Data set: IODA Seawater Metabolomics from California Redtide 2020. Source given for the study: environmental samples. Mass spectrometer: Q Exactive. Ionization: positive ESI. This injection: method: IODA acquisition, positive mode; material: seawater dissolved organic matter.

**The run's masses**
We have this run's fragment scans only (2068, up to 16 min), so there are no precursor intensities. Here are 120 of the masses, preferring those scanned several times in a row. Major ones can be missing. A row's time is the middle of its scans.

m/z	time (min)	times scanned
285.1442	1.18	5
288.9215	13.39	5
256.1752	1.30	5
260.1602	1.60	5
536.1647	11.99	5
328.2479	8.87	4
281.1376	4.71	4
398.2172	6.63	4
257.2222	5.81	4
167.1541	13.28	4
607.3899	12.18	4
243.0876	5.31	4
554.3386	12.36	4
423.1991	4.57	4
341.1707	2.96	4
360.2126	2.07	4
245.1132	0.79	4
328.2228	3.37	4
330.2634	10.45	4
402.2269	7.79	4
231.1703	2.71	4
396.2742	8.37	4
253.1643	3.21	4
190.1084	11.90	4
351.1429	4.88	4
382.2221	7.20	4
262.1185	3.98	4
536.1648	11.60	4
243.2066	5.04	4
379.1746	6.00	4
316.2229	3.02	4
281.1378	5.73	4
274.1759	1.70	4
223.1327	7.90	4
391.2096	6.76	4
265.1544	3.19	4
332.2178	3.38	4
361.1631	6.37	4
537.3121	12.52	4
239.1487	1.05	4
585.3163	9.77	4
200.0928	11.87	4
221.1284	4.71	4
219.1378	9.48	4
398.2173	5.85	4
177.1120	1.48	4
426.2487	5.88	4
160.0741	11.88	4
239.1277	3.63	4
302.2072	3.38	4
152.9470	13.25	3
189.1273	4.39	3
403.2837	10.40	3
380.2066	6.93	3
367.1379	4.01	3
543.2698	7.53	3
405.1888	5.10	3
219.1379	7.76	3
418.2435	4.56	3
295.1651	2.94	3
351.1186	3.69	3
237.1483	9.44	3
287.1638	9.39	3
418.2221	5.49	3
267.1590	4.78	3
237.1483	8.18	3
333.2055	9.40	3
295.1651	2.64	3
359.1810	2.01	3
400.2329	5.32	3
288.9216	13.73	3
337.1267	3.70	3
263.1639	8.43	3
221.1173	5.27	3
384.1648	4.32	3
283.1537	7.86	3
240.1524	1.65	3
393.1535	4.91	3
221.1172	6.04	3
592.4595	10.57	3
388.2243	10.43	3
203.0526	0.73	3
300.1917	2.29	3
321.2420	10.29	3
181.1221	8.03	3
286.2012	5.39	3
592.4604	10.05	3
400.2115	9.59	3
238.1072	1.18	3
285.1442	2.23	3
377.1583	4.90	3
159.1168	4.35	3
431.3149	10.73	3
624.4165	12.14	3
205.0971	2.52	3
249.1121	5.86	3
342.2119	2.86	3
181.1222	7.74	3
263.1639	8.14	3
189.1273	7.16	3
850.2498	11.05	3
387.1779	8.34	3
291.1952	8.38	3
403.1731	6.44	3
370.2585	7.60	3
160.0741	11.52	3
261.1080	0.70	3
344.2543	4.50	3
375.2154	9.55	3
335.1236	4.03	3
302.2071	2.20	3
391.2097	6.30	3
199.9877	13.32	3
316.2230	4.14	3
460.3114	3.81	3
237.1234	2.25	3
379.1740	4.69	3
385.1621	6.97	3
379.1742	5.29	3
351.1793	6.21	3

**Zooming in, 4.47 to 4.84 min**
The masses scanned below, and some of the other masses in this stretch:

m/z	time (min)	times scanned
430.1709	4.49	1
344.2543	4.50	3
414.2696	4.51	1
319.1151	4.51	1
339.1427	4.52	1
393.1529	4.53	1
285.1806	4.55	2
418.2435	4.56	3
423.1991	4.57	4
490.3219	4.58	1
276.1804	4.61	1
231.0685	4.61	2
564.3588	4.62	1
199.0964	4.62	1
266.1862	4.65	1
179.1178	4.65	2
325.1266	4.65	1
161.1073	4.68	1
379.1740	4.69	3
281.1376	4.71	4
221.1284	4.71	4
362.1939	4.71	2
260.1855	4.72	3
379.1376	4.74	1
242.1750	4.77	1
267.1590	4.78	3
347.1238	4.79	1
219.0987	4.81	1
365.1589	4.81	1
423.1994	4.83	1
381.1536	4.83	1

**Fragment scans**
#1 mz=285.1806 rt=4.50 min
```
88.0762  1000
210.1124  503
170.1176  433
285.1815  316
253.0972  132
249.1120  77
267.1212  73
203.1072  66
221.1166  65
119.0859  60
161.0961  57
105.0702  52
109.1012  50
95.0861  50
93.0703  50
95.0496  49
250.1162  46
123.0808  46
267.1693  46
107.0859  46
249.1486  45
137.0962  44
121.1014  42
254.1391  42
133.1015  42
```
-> Tentative composition C14H25N2O4+. Confidence 0.82.
Peaks: 88.0762 C4H10NO+ | 93.0703 C7H9+ | 95.0496 C6H7O+ | 95.0861 C7H11+ | 105.0702 C8H9+ | 107.0859 C8H11+ | 109.1012 C8H13+ | 119.0859 C9H11+ | 123.0808 C8H11O+ | 137.0962 C9H13O+ | 161.0961 C11H13O+ | 170.1176 C9H16NO2+ | 203.1072 C13H15O2+ | 210.1124 C11H16NO3+ | 221.1166 C13H17O3+ | 254.1391 C13H20NO4+ | 285.1815 C14H25N2O4+ precursor

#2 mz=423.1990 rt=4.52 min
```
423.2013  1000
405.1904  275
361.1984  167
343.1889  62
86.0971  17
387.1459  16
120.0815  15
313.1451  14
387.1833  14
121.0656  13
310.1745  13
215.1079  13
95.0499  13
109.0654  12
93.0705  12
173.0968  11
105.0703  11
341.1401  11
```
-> Ion C20H32NaO8+, likely [M+Na]+ of C20H32O8; structure open. Confidence 0.92.
Possible structures for C20H32O8 [M+Na]+ (probability): CC(=O)C1CC(O)C2C(O)C1(CC1OC(=O)C(C)(C)C1(O)CCO)CC2(C)O: 0.08 | CC1CCC2(O)C3(C)CC(=O)OC2(C1O)C1(O)C(C)C(O)(C(C)C)C(O)C31O: 0.04 | none of these: 0.88
Peaks: 93.0705 C7H9+ | 95.0499 C6H7O+ | 105.0703 C8H9+ | 109.0654 C7H9O+ | 121.0656 C8H9O+ | 173.0968 C12H13O+ | 215.1079 C14H15O2+ | 343.1889 C19H28NaO4+ | 361.1984 C19H30NaO5+ | 405.1904 C20H30NaO7+ | 423.2013 C20H32NaO8+ precursor

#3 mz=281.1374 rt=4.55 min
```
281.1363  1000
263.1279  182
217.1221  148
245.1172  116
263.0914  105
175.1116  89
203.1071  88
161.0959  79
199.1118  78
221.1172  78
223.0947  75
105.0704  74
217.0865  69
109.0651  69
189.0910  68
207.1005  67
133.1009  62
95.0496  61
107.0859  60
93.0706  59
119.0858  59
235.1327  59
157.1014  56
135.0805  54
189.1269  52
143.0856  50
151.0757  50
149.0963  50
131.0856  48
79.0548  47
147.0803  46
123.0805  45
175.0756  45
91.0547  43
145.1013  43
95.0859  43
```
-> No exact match. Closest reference: artemisinin, CC1CCC2C(C)C(=O)OC3OC4(C)CCC1C32OO4 ([M+H-H2O]+ 265.1434), shifted by +15.9949 (+O). Ion formula C15H21O5+. Likely change: an extra oxygen (hydroxylated or oxidized form). The formula is firmer than the structure.
Peaks: 79.0548 C6H7+ | 91.0547 C7H7+ | 93.0706 C7H9+ | 95.0496 C6H7O+ | 95.0859 C7H11+ | 105.0704 C8H9+ | 107.0859 C8H11+ | 109.0651 C7H9O+ | 119.0858 C9H11+ | 123.0805 C8H11O+ | 143.0856 C11H11+ | 147.0803 C10H11O+ | 149.0963 C10H13O+ | 151.0757 C9H11O2+ | 161.0959 C11H13O+ | 175.0756 C11H11O2+ | 175.1116 C12H15O+ | 189.0910 C12H13O2+ | 189.1269 C13H17O+ | 199.1118 C14H15O+ | 203.1071 C13H15O2+ | 217.1221 C14H17O2+ | 221.1172 C13H17O3+ | 235.1327 C14H19O3+ | 245.1172 C15H17O3+ | 263.1279 C15H19O4+ | 281.1363 C15H21O5+ precursor

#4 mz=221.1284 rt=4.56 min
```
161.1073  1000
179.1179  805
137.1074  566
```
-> Ion C12H17N2O2+, likely [M+H]+ of C12H16N2O2; structure open. Confidence 1.00. Likely class: Benzene and substituted derivatives.
Peaks: 137.1074 C8H13N2+ | 161.1073 C10H13N2+ | 179.1179 C10H15N2O+

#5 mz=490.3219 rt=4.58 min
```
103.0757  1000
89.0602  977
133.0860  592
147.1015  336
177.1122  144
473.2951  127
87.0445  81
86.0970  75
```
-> Ion formula C21H48NO11+; adduct and structure open. Confidence 1.00. Likely class: Organooxygen compounds.
Peaks: 87.0445 C4H7O2+ | 89.0602 C4H9O2+ | 103.0757 C5H11O2+ | 147.1015 C7H15O3+ | 177.1122 C8H17O4+ | 473.2951 C21H45O11+

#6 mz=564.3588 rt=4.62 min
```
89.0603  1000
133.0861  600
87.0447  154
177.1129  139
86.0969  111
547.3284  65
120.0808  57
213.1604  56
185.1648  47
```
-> Ion formula C24H54NO13+; adduct and structure open. Confidence 1.00. Likely class: Organooxygen compounds.
Peaks: 87.0447 C4H7O2+ | 89.0603 C4H9O2+ | 177.1129 C8H17O4+

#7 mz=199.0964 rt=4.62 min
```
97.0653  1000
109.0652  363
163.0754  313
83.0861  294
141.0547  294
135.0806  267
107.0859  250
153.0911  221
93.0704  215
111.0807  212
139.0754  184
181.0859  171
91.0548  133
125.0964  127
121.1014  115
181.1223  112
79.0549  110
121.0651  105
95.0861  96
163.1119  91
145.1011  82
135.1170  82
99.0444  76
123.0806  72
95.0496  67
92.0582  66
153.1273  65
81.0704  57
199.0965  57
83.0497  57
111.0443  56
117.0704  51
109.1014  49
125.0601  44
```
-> Ion formula C10H15O4+; adduct and structure open. Confidence 1.00.
Peaks: 79.0549 C6H7+ | 81.0704 C6H9+ | 83.0497 C5H7O+ | 83.0861 C6H11+ | 91.0548 C7H7+ | 93.0704 C7H9+ | 95.0496 C6H7O+ | 95.0861 C7H11+ | 97.0653 C6H9O+ | 99.0444 C5H7O2+ | 107.0859 C8H11+ | 109.0652 C7H9O+ | 109.1014 C8H13+ | 111.0443 C6H7O2+ | 111.0807 C7H11O+ | 117.0704 C9H9+ | 121.0651 C8H9O+ | 123.0806 C8H11O+ | 125.0601 C7H9O2+ | 125.0964 C8H13O+ | 139.0754 C8H11O2+ | 141.0547 C7H9O3+ | 153.0911 C9H13O2+ | 163.0754 C10H11O2+ | 181.0859 C10H13O3+ | 199.0965 C10H15O4+ precursor

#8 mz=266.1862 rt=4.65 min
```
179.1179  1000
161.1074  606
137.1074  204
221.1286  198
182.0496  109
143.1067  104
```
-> Ion C14H24N3O2+; neutral C14H23N3O2, RDBE 5; structure open.
Peaks: 137.1074 C8H13N2+ | 143.1067 C8H15O2+ | 161.1074 C10H13N2+ | 179.1179 C10H15N2O+ | 221.1286 C12H17N2O2+

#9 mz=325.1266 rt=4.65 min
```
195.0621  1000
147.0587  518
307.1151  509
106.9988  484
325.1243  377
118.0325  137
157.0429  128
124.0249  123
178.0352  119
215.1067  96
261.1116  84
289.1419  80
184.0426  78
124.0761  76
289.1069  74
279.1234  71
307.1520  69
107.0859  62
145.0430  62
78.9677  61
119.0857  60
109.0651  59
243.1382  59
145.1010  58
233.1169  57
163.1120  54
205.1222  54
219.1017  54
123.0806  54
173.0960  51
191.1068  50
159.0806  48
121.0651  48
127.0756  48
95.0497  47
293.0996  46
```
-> By mass alone: 163.1120 C11H15O+, 124.0761 C7H10NO+, 123.0806 C8H11O+, 119.0857 C9H11+, 109.0651 C7H9O+, 107.0859 C8H11+.

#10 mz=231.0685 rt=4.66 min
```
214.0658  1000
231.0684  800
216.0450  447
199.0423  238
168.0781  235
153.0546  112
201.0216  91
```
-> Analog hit: Tolmesoxide | COc1cc(C)c([S+](C)[O-])cc1OC | [M+H]+ | delta +15.9949 | +O. So [M+H]+ of C10H14O4S. Reads as an extra oxygen (hydroxylated or oxidized form). The scaffold is a hypothesis.
Peaks: 153.0546 C8H9O3+ | 168.0781 C9H12O3+• | 199.0423 C9H11O3S+ | 201.0216 C8H9O4S+ | 214.0658 C10H14O3S+• | 216.0450 C9H12O4S+• | 231.0684 C10H15O4S+ precursor

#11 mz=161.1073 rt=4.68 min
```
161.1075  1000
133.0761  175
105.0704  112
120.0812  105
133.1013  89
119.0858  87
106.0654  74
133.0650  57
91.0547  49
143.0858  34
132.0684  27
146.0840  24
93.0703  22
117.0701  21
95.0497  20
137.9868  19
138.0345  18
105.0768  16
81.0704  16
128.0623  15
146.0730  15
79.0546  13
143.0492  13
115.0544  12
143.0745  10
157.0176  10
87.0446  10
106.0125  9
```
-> Ion formula C10H13N2+; adduct and structure open. Confidence 1.00.
Peaks: 79.0546 C6H7+ | 81.0704 C6H9+ | 91.0547 C7H7+ | 93.0703 C7H9+ | 105.0704 C8H9+ | 106.0654 C7H8N+ | 115.0544 C9H7+ | 117.0701 C9H9+ | 119.0858 C9H11+ | 120.0812 C8H10N+ | 132.0684 C8H8N2+• | 133.0761 C8H9N2+ | 146.0840 C9H10N2+• | 161.1075 C10H13N2+ precursor

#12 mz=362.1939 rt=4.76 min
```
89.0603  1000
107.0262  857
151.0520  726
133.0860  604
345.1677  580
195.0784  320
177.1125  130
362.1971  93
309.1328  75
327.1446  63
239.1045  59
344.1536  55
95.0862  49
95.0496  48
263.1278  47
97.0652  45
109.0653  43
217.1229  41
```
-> [M+NH4]+ of C14H29ClO7; best candidate, uncertain: OCCOCCOCCOCCOCCOCCOCCCl. Confidence 0.61. Likely class: Organooxygen compounds.
Possible structures for C14H29ClO7 [M+NH4]+ (probability): OCCOCCOCCOCCOCCOCCOCCCl: 0.61 | none of these: 0.39
Peaks: 89.0603 C4H9O2+ | 95.0496 C6H7O+ | 95.0862 C7H11+ | 97.0652 C6H9O+ | 107.0262 C4H8ClO+ | 109.0653 C7H9O+ | 151.0520 C6H12ClO2+ | 177.1125 C8H17O4+ | 195.0784 C8H16ClO3+ | 345.1677 C14H30ClO7+ | 362.1971 C14H33ClNO7+ precursor

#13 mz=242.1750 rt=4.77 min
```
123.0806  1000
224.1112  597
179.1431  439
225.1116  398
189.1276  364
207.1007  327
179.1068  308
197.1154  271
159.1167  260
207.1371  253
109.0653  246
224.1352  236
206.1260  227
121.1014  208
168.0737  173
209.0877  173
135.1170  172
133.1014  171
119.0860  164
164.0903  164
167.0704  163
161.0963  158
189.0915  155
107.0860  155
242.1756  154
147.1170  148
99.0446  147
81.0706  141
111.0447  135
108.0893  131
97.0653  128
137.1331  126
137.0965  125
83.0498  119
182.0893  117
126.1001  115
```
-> Ion C13H24NO3+, likely [M+NH4]+ of C13H20O3; structure open. Confidence 0.88.
Peaks: 81.0706 C6H9+ | 83.0498 C5H7O+ | 97.0653 C6H9O+ | 99.0446 C5H7O2+ | 107.0860 C8H11+ | 109.0653 C7H9O+ | 111.0447 C6H7O2+ | 119.0860 C9H11+ | 123.0806 C8H11O+ | 135.1170 C10H15+ | 137.0965 C9H13O+ | 137.1331 C10H17+ | 147.1170 C11H15+ | 159.1167 C12H15+ | 161.0963 C11H13O+ | 179.1068 C11H15O2+ | 179.1431 C12H19O+ | 189.1276 C13H17O+ | 242.1756 C13H24NO3+ precursor

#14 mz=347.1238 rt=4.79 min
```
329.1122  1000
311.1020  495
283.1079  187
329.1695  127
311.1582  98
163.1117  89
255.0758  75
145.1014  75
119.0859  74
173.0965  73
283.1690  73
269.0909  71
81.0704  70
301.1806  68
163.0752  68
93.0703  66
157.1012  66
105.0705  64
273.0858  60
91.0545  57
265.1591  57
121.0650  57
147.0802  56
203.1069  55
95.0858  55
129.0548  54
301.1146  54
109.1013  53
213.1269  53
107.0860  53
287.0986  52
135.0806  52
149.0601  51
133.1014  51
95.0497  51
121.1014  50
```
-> Ion formula C17H19N2O6+; adduct and structure open.

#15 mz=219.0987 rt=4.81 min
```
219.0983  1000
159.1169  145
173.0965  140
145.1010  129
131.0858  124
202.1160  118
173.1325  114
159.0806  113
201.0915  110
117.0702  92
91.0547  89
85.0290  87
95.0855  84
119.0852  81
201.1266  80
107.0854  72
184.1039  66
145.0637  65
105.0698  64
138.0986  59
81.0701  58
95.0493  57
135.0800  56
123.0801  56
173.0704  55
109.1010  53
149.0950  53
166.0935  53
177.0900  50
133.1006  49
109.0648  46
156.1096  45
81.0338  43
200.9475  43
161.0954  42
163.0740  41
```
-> By mass alone: 119.0852 C9H11+, 109.1010 C8H13+, 109.0648 C7H9O+, 107.0854 C8H11+, 105.0698 C8H9+, 95.0855 C7H11+, 95.0493 C6H7O+, 91.0547 C7H7+, 85.0290 C4H5O2+, 81.0701 C6H9+, 81.0338 C5H5O+. Possible markers: 91.0547 (benzyl or tropylium).

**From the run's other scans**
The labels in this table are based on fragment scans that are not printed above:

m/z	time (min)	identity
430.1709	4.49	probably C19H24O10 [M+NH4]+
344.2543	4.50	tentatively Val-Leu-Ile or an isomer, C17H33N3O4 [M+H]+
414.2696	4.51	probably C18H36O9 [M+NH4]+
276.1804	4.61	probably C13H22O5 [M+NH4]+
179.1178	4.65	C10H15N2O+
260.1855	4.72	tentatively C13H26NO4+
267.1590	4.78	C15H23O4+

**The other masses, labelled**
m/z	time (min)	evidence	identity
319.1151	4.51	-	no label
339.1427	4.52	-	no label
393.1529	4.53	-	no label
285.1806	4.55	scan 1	tentatively C14H25N2O4+
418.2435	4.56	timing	probably [M+NH4]+ of the molecule that gives 423.1991 (C20H32O8)
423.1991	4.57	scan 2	probably C20H32O8 [M+Na]+
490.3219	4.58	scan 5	C21H48NO11+
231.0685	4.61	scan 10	probably C10H14O4S [M+H]+
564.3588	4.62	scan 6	C24H54NO13+
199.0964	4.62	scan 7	C10H15O4+
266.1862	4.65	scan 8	C14H24N3O2+
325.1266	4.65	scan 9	no label
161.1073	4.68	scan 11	C10H13N2+
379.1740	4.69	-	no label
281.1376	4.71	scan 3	C15H21O5+
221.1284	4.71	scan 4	probably C12H16N2O2 [M+H]+
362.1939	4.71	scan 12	tentatively OCCOCCOCCOCCOCCOCCOCCCl, C14H29ClO7 [M+NH4]+, usually a lab contaminant
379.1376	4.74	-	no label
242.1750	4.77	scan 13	probably C13H20O3 [M+NH4]+
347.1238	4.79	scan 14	probably C17H19N2O6+
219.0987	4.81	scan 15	no label
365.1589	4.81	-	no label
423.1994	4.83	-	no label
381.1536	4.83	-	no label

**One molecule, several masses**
- At 4.57 min, 2 masses probably come from one molecule, C20H32O8: 423.1991 [M+Na]+ and 418.2435 [M+NH4]+.